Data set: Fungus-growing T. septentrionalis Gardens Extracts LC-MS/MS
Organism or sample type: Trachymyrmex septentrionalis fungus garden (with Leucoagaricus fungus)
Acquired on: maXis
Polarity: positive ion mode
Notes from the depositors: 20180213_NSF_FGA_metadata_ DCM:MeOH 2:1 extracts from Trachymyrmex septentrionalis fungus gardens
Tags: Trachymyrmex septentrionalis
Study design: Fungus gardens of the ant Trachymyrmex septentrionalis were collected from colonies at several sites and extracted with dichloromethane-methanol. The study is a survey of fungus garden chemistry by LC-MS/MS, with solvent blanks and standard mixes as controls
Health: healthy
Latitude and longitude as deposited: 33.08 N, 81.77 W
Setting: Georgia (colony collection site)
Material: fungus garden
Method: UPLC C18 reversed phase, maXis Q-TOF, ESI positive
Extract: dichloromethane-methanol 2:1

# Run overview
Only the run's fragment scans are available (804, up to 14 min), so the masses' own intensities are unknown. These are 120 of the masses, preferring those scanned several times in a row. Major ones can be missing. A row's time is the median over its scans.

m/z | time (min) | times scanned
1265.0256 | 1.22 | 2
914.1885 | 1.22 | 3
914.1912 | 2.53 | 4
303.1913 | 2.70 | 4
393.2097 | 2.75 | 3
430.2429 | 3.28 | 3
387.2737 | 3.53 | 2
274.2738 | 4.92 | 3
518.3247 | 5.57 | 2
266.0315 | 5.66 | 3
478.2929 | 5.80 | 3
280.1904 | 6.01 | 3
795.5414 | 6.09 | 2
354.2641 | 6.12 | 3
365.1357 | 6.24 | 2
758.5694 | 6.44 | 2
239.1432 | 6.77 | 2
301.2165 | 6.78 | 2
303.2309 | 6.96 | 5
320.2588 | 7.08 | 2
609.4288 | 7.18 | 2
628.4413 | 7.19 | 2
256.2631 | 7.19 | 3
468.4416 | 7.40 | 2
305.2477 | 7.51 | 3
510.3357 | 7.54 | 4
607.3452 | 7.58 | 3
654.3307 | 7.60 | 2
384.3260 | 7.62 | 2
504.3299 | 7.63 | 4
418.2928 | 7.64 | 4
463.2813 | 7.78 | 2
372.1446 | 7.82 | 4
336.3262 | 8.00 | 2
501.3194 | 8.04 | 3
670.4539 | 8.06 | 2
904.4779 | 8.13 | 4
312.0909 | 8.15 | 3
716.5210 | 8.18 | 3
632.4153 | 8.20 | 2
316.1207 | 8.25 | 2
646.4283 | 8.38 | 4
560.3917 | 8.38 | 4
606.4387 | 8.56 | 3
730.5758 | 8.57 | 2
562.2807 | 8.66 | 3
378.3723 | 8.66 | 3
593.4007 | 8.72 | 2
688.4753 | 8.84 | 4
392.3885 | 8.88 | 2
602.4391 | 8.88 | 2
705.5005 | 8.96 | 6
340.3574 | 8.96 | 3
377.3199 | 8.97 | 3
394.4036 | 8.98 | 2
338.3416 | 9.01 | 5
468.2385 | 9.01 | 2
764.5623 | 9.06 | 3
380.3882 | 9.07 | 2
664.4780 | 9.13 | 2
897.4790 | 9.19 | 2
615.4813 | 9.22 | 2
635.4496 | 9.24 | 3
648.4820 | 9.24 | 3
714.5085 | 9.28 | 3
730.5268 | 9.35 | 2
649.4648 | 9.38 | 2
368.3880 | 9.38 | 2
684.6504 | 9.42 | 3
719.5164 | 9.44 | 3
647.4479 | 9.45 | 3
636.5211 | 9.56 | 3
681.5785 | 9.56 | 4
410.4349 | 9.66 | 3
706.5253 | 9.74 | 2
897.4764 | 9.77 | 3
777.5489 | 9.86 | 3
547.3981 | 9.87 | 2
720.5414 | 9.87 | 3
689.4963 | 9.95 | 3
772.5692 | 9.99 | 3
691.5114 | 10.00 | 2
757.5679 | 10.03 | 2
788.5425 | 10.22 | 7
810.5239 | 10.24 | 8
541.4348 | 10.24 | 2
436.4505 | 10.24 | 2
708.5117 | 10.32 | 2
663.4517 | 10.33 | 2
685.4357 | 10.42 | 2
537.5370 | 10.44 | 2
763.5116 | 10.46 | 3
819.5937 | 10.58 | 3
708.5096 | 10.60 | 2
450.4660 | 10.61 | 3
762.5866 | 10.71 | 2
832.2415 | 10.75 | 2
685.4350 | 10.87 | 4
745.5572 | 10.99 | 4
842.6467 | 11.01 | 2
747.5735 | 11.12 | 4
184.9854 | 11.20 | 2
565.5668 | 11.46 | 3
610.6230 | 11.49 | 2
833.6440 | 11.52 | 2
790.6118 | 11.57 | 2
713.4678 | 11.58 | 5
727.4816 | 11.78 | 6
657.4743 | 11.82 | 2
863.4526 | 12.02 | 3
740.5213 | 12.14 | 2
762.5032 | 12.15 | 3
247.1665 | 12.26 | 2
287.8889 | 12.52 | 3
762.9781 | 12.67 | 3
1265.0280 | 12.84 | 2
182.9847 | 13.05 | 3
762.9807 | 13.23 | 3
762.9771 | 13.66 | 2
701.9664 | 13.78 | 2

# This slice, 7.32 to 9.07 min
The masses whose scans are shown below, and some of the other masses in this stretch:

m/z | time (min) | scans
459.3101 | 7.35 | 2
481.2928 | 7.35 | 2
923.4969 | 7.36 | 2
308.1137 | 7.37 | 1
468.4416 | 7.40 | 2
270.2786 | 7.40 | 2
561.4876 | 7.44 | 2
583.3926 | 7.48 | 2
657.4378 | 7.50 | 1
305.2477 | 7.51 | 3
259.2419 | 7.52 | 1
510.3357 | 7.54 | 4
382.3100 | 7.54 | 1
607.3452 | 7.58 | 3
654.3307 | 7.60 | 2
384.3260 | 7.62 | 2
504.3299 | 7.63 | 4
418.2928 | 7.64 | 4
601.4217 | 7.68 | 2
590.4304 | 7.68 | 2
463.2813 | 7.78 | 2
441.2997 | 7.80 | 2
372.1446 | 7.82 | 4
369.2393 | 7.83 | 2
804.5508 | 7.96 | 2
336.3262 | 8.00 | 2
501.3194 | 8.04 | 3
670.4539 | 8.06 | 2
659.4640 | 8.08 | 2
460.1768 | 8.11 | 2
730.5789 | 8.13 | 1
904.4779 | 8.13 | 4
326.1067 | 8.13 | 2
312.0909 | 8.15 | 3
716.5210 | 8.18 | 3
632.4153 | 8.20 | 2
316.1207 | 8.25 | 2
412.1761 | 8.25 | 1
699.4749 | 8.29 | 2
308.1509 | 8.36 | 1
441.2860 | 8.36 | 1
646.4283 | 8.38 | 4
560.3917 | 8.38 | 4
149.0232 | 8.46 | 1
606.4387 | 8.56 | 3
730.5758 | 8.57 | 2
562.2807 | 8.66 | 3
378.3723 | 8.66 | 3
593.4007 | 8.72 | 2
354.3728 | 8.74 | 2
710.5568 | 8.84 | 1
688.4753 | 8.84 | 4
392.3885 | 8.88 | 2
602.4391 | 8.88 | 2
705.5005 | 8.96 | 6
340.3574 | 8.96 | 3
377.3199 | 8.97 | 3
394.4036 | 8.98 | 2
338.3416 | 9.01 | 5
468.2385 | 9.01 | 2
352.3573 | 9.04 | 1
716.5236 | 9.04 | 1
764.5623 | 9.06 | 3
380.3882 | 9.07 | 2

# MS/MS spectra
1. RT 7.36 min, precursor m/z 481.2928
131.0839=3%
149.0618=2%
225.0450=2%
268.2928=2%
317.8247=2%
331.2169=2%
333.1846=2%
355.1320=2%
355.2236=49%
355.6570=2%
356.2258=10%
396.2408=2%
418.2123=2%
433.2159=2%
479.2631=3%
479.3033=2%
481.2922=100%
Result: Likely formula C28H42O5 ([M+Na]+, ion C28H42NaO5+). A better scan would help confirm this. (p = 0.77).
Structure candidates for C28H42O5 [M+Na]+, most likely first:
Chaxine B, CC(C)C(C)C=CC(C)C1CCC2C(=CC(=O)OC3(C)CCC(O)CC3=O)C(=O)CCC21C, p=0.30
CC(C)C(C)C=CC(C)C1CCC2C(=CC(=O)OC3CCC(C)(O)C(=O)C3)C(=O)CCC21C, p=0.03
something else, p=0.67
Fragment ions:
m/z 481.2922 C28H42NaO5+ (precursor)
m/z 355.2236 C21H32NaO3+
m/z 333.1846 C21H26NaO2+

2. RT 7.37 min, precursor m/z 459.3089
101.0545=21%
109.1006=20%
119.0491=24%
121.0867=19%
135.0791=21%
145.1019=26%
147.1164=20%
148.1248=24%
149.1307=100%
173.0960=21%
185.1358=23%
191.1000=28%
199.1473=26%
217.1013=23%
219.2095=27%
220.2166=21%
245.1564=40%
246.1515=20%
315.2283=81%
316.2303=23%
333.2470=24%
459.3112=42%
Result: Elutes with scan 1, and the two masses fit one molecule, C28H42O5, as [M+Na]+ there and [M+H]+ here. That would make the ion C28H43O5+.

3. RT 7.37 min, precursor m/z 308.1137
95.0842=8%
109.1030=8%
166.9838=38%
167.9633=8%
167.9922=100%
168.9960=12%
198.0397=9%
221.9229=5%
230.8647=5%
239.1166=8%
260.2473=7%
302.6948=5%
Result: Likely metal adduct ion. (p = 0.52)

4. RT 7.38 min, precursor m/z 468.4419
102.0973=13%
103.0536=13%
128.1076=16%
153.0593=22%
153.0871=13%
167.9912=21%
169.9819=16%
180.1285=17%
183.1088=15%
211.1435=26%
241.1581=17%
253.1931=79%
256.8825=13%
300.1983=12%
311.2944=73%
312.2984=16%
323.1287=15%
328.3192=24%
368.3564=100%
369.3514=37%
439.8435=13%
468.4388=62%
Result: Ion formula probably C29H58NO3+. Much of the strong signal is not assigned to this ion.

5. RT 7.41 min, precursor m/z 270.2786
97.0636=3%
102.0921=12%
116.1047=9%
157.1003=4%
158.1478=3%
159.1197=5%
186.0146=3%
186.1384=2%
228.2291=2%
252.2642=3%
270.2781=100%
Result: Ion formula C17H36NO+; adduct and structure open.

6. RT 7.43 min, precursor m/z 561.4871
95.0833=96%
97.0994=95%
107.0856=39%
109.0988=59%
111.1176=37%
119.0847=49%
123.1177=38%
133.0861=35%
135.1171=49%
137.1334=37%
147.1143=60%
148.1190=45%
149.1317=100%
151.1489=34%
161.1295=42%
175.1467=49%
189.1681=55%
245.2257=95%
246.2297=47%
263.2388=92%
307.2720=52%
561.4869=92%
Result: Ion formula C36H65O4+; adduct and structure open. Much of the strong signal is not assigned to this ion.

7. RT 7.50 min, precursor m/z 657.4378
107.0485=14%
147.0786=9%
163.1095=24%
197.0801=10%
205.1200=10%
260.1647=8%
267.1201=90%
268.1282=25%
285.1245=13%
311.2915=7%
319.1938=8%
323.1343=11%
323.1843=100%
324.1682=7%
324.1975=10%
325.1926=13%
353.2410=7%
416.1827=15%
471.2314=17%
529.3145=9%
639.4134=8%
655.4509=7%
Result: Ion formula probably C39H61O8+. A better scan would help confirm this.

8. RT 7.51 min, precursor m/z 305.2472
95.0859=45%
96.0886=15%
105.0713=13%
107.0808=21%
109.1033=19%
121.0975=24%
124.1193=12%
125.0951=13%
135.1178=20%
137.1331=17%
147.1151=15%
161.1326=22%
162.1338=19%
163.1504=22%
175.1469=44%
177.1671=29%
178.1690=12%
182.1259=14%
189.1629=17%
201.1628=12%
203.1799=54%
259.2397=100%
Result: Ion formula C20H33O2+; adduct and structure open.

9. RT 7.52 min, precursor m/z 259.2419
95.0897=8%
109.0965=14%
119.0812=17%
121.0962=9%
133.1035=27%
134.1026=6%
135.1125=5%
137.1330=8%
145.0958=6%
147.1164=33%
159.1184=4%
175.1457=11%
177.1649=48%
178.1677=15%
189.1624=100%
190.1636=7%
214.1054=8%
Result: Ion formula probably C19H31+. A better scan would help confirm this.

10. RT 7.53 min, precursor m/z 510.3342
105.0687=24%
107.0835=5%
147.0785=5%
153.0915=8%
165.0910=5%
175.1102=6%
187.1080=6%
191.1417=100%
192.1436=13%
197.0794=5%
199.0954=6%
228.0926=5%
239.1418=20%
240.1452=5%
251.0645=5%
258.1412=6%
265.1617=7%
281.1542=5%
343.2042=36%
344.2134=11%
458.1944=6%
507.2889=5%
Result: Ion formula probably C35H44NO2+. A better scan would help confirm this. (p = 0.72).
Fragment ions:
m/z 344.2134 C25H28O+•
m/z 343.2042 C25H27O+
m/z 281.1542 C19H21O2+
m/z 239.1418 C17H19O+
m/z 191.1417 C13H19O+
m/z 165.0910 C10H13O2+
m/z 153.0915 C9H13O2+
m/z 105.0687 C8H9+

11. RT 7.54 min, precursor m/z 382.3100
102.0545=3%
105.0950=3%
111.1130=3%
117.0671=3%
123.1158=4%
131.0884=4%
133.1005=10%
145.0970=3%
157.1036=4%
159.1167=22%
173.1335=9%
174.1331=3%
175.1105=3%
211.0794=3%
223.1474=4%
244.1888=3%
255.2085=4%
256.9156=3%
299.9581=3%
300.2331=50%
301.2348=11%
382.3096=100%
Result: Ion formula probably C26H40NO+. A better scan would help confirm this. (p = 0.88).
Structure candidates for C26H39NO [M+H]+, most likely first:
C=C1CC23CCC4C(C)(C(=O)NC5CCCCC5)CCCC4(C)C2=CCC1C3, p=0.24
C=CC1CCC2(C)C3CCC4CC5(C)COCN(C)C5CC4=CC3=CCC12C, p=0.05
something else, p=0.71
Fragment ions:
m/z 382.3096 C26H40NO+ (precursor)
m/z 300.2331 C20H30NO+
m/z 223.1474 C17H19+
m/z 173.1335 C13H17+
m/z 159.1167 C12H15+
m/z 133.1005 C10H13+
m/z 123.1158 C9H15+

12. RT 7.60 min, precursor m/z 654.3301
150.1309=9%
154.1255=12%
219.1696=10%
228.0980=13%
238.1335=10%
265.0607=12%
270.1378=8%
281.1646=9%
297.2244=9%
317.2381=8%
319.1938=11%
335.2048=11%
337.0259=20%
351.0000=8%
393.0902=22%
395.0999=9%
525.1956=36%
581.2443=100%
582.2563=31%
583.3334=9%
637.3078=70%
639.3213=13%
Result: Ion formula probably C33H54NO8P2+. This spectrum alone may not be enough to confirm it. (p = 0.65).
Fragment ions:
m/z 637.3078 C33H51O8P2+
m/z 583.3334 C31H53O6P2+
m/z 581.2443 C29H43O8P2+
m/z 395.0999 C15H25O8P2+
m/z 393.0902 C18H21NO5P2+•
m/z 270.1378 C10H26NO3P2+
m/z 228.0980 C7H19NO5P+

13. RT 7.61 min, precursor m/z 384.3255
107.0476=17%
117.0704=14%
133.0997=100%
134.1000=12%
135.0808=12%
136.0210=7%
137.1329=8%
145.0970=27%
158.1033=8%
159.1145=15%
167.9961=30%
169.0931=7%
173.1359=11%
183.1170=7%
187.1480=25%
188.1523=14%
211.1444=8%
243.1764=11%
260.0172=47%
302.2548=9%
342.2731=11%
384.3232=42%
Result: Ion formula probably C26H42NO+.

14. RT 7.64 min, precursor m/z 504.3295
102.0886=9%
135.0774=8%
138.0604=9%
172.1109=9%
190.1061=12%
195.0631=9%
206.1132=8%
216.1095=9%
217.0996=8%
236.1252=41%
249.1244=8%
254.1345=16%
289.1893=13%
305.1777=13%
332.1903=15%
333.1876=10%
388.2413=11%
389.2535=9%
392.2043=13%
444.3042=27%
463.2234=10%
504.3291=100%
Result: Likely formula C27H47NO6 ([M+Na]+, ion C27H47NNaO6+). A better scan would help confirm this. (p = 0.88).
Fragment ions:
m/z 504.3291 C27H47NNaO6+ (precursor)
m/z 392.2043 C19H31NNaO6+
m/z 389.2535 C21H36NNaO4+•
m/z 254.1345 C11H21NNaO4+
m/z 236.1252 C11H19NNaO3+
m/z 195.0631 C8H12NaO4+
m/z 190.1061 C8H16NO4+
m/z 135.0774 C7H12NaO+

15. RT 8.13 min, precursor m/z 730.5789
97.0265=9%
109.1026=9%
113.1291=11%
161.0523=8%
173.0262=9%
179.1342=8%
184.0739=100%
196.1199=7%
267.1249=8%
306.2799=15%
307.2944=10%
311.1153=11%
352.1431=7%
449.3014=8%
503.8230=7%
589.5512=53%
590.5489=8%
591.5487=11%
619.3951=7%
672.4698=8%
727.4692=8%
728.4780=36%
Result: Ion formula probably C41H81NO7P+.
Fragment ions:
m/z 591.5487 C35H76O4P+
m/z 590.5489 C38H72NO3+
m/z 449.3014 C23H46O6P+
m/z 306.2799 C20H36NO+
m/z 184.0739 C5H15NO4P+

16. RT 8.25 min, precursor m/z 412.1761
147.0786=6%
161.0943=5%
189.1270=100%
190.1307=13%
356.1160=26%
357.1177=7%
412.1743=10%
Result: Likely metal adduct ion. (p = 0.54)

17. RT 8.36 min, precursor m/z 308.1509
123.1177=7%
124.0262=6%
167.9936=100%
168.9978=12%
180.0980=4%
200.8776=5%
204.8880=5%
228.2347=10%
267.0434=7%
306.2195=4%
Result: Ion formula probably C17H26NS2+. A better scan would help confirm this. (p = 0.71).
Structure candidates for C17H25NS2 [M+H]+, most likely first:
2-decylsulfanyl-1,3-benzothiazole, CCCCCCCCCCSc1nc2ccccc2s1, p=0.32
something else, p=0.68
Fragment ions:
m/z 167.9936 C7H6NS2+
m/z 124.0262 C3H10NS2+
m/z 123.1177 C9H15+

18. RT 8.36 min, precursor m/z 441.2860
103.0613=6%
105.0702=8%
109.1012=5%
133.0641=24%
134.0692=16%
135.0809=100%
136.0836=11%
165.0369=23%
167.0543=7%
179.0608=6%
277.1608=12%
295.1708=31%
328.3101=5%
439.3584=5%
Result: Small ions: 109.1012 C8H13+, 105.0702 C8H9+. No confident formula. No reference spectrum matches.

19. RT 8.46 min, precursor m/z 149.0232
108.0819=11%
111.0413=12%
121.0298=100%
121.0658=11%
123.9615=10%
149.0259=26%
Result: No confident formula. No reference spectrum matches.

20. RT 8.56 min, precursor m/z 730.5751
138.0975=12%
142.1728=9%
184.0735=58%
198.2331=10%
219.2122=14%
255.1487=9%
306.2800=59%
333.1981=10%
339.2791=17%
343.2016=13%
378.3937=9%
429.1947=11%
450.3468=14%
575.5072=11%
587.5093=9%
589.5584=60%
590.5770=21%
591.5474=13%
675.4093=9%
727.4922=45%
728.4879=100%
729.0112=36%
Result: Ion formula probably C41H81NO7P+. (p = 0.65).
Fragment ions:
m/z 591.5474 C35H76O4P+
m/z 589.5584 C39H73O3+
m/z 343.2016 C18H32O4P+
m/z 306.2800 C20H36NO+
m/z 219.2122 C16H27+
m/z 184.0735 C5H15NO4P+

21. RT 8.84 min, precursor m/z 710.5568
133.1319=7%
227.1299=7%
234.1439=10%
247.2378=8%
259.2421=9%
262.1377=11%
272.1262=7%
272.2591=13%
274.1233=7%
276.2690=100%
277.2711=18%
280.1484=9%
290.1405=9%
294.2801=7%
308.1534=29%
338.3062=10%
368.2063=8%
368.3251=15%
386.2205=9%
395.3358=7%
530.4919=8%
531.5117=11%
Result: Probably HexCer 35:3;O2, C41H75NO8, as [M+H]+. (p = 0.74).
Fragment ions:
m/z 531.5117 C36H67O2+
m/z 530.4919 C35H64NO2+
m/z 386.2205 C19H32NO7+
m/z 368.2063 C19H30NO6+
m/z 338.3062 C21H40NO2+
m/z 294.2801 C19H36NO+
m/z 290.1405 C16H20NO4+
m/z 276.2690 C19H34N+
m/z 274.1233 C19H16NO+
m/z 272.2591 C16H34NO2+
m/z 259.2421 C19H31+

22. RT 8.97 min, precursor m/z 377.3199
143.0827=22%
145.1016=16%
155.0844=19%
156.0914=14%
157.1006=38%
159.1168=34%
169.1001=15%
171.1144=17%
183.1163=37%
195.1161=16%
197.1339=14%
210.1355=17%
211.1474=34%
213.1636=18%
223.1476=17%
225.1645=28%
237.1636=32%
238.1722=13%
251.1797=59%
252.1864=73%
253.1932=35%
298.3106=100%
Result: Likely formula C28H44O2 ([M+H-2H2O]+, ion C28H41+). A better scan would help confirm this. (p = 0.83).
Structure candidates, most likely first:
1alpha-hydroxyvitamin D2, C=C1C(=CC=C2CCCC3(C)C2CCC3C(C)C=CC(C)C(C)C)CC(O)CC1O as [M+H-2H2O]+, p=0.39
CC1=C(C=CC2=CCCC3(C)C2CCC3C(C)C=CC(C)C(C)C)CC(O)CC1O as [M+H-2H2O]+, p=0.07
C=C1C(O)CC(=CC=C2CCCC3(C)C2CCC3C(C)C(=C)CCC(C)C)CC1O as [M+H-2H2O]+, p=0.04
CC(C)C(C)C=CC(C)C1CCC2C3=CC=C4C=CCCC4(C)C3=CCC21C as [M+H]+, p=0.03
something else, p=0.47
Fragment ions:
m/z 252.1864 C19H24+•
m/z 251.1797 C19H23+
m/z 238.1722 C18H22+•
m/z 237.1636 C18H21+
m/z 225.1645 C17H21+
m/z 223.1476 C17H19+
m/z 213.1636 C16H21+
m/z 211.1474 C16H19+
m/z 197.1339 C15H17+
m/z 195.1161 C15H15+
m/z 183.1163 C14H15+
m/z 169.1001 C13H13+
m/z 159.1168 C12H15+
m/z 157.1006 C12H13+
m/z 155.0844 C12H11+
m/z 145.1016 C11H13+

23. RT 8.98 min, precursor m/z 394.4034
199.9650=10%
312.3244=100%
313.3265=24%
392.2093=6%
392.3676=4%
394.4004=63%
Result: Tentative formulas, best first: C26H52NO+ 0.32. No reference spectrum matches.

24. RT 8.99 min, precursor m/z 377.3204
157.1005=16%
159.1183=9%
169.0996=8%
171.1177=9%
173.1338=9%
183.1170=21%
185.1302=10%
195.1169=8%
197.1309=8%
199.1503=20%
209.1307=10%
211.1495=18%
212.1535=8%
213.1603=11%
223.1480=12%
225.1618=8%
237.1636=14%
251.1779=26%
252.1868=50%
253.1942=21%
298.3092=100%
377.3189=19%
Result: Likely formula C28H44O2 ([M+H-2H2O]+, ion C28H41+). A better scan would help confirm this. (p = 0.83).
Structure candidates for C28H44O2 [M+H-2H2O]+, most likely first:
1alpha-hydroxyvitamin D2, C=C1C(=CC=C2CCCC3(C)C2CCC3C(C)C=CC(C)C(C)C)CC(O)CC1O, p=0.39
CC1=C(C=CC2=CCCC3(C)C2CCC3C(C)C=CC(C)C(C)C)CC(O)CC1O, p=0.03
something else, p=0.58
Fragment ions:
m/z 377.3189 C28H41+ (precursor)
m/z 253.1942 C19H25+
m/z 252.1868 C19H24+•
m/z 251.1779 C19H23+
m/z 237.1636 C18H21+
m/z 223.1480 C17H19+
m/z 211.1495 C16H19+
m/z 195.1169 C15H15+
m/z 183.1170 C14H15+
m/z 173.1338 C13H17+
m/z 171.1177 C13H15+
m/z 159.1183 C12H15+
m/z 157.1005 C12H13+

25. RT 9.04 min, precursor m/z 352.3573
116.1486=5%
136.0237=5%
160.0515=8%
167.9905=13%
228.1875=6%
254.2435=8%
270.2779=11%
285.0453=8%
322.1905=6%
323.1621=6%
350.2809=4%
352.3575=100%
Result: Ion formula probably C23H46NO+. Possibly formed in the source.

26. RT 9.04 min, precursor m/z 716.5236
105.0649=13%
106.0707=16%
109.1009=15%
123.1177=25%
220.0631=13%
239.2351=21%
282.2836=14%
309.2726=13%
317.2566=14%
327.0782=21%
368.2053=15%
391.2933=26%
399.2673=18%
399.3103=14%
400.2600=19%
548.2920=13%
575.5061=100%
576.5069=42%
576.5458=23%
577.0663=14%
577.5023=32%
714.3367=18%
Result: Ion formula C39H75NO8P+; adduct and structure open.

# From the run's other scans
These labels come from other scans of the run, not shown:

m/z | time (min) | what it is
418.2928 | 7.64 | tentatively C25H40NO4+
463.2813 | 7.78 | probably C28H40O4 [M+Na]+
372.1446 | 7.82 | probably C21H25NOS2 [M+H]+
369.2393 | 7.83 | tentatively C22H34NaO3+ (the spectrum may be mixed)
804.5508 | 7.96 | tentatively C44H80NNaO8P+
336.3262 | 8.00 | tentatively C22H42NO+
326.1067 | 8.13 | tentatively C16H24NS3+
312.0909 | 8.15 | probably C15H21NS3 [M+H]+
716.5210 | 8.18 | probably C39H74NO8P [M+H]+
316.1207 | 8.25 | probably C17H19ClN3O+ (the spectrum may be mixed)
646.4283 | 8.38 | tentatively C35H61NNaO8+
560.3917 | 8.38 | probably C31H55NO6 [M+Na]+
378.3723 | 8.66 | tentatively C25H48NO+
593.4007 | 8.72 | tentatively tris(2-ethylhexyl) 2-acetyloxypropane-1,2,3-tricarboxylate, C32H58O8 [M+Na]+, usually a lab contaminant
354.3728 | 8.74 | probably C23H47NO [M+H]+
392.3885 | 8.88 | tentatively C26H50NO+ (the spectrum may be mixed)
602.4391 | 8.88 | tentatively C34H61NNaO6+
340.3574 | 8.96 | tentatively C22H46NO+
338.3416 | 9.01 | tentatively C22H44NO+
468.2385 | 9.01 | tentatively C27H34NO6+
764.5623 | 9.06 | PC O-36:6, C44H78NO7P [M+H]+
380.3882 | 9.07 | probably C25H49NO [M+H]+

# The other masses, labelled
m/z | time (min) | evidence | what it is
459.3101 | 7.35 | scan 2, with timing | probably [M+H]+ of the molecule that gives 481.2928 (C28H42O5)
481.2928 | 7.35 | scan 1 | probably C28H42O5 [M+Na]+
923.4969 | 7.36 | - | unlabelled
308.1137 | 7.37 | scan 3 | probably a metal adduct ion
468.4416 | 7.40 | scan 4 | tentatively C29H58NO3+ (the spectrum may be mixed)
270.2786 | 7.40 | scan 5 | probably C17H36NO+
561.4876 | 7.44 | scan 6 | probably C36H65O4+ (the spectrum may be mixed)
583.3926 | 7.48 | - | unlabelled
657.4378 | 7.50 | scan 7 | tentatively C39H61O8+
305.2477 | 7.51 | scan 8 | probably C20H33O2+
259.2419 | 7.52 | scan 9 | tentatively C19H31+
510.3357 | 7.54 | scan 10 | tentatively C35H44NO2+
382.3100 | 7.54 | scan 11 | tentatively C26H40NO+
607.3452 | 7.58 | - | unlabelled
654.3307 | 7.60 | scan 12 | tentatively C33H54NO8P2+
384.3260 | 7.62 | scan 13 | tentatively C26H42NO+
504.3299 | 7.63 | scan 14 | probably C27H47NO6 [M+Na]+
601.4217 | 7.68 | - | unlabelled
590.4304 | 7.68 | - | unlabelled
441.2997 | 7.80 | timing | probably [M+H]+ of the molecule that gives 463.2813 (C28H40O4)
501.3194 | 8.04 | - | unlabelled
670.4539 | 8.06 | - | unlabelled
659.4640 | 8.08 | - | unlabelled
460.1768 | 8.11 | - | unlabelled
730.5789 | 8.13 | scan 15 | tentatively C41H81NO7P+
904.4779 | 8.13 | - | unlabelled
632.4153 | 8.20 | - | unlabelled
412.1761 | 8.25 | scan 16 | probably a metal adduct ion
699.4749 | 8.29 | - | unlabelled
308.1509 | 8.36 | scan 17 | tentatively C17H26NS2+
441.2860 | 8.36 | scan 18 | unlabelled
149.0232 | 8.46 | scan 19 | unlabelled
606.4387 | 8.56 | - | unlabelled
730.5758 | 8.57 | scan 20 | tentatively C41H81NO7P+
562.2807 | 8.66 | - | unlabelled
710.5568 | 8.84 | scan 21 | likely HexCer 35:3;O2, C41H75NO8 [M+H]+
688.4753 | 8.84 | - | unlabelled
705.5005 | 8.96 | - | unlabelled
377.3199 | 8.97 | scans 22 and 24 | probably C28H44O2 [M+H-2H2O]+
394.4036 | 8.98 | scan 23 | unlabelled
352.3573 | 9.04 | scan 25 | tentatively C23H46NO+
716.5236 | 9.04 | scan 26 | probably C39H75NO8P+

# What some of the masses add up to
- At 7.35 min, 2 masses probably come from one molecule, C28H42O5: 481.2928 [M+Na]+ and 459.3101 [M+H]+.
- At 7.78 min, 2 masses probably come from one molecule, C28H40O4: 463.2813 [M+Na]+ and 441.2997 [M+H]+.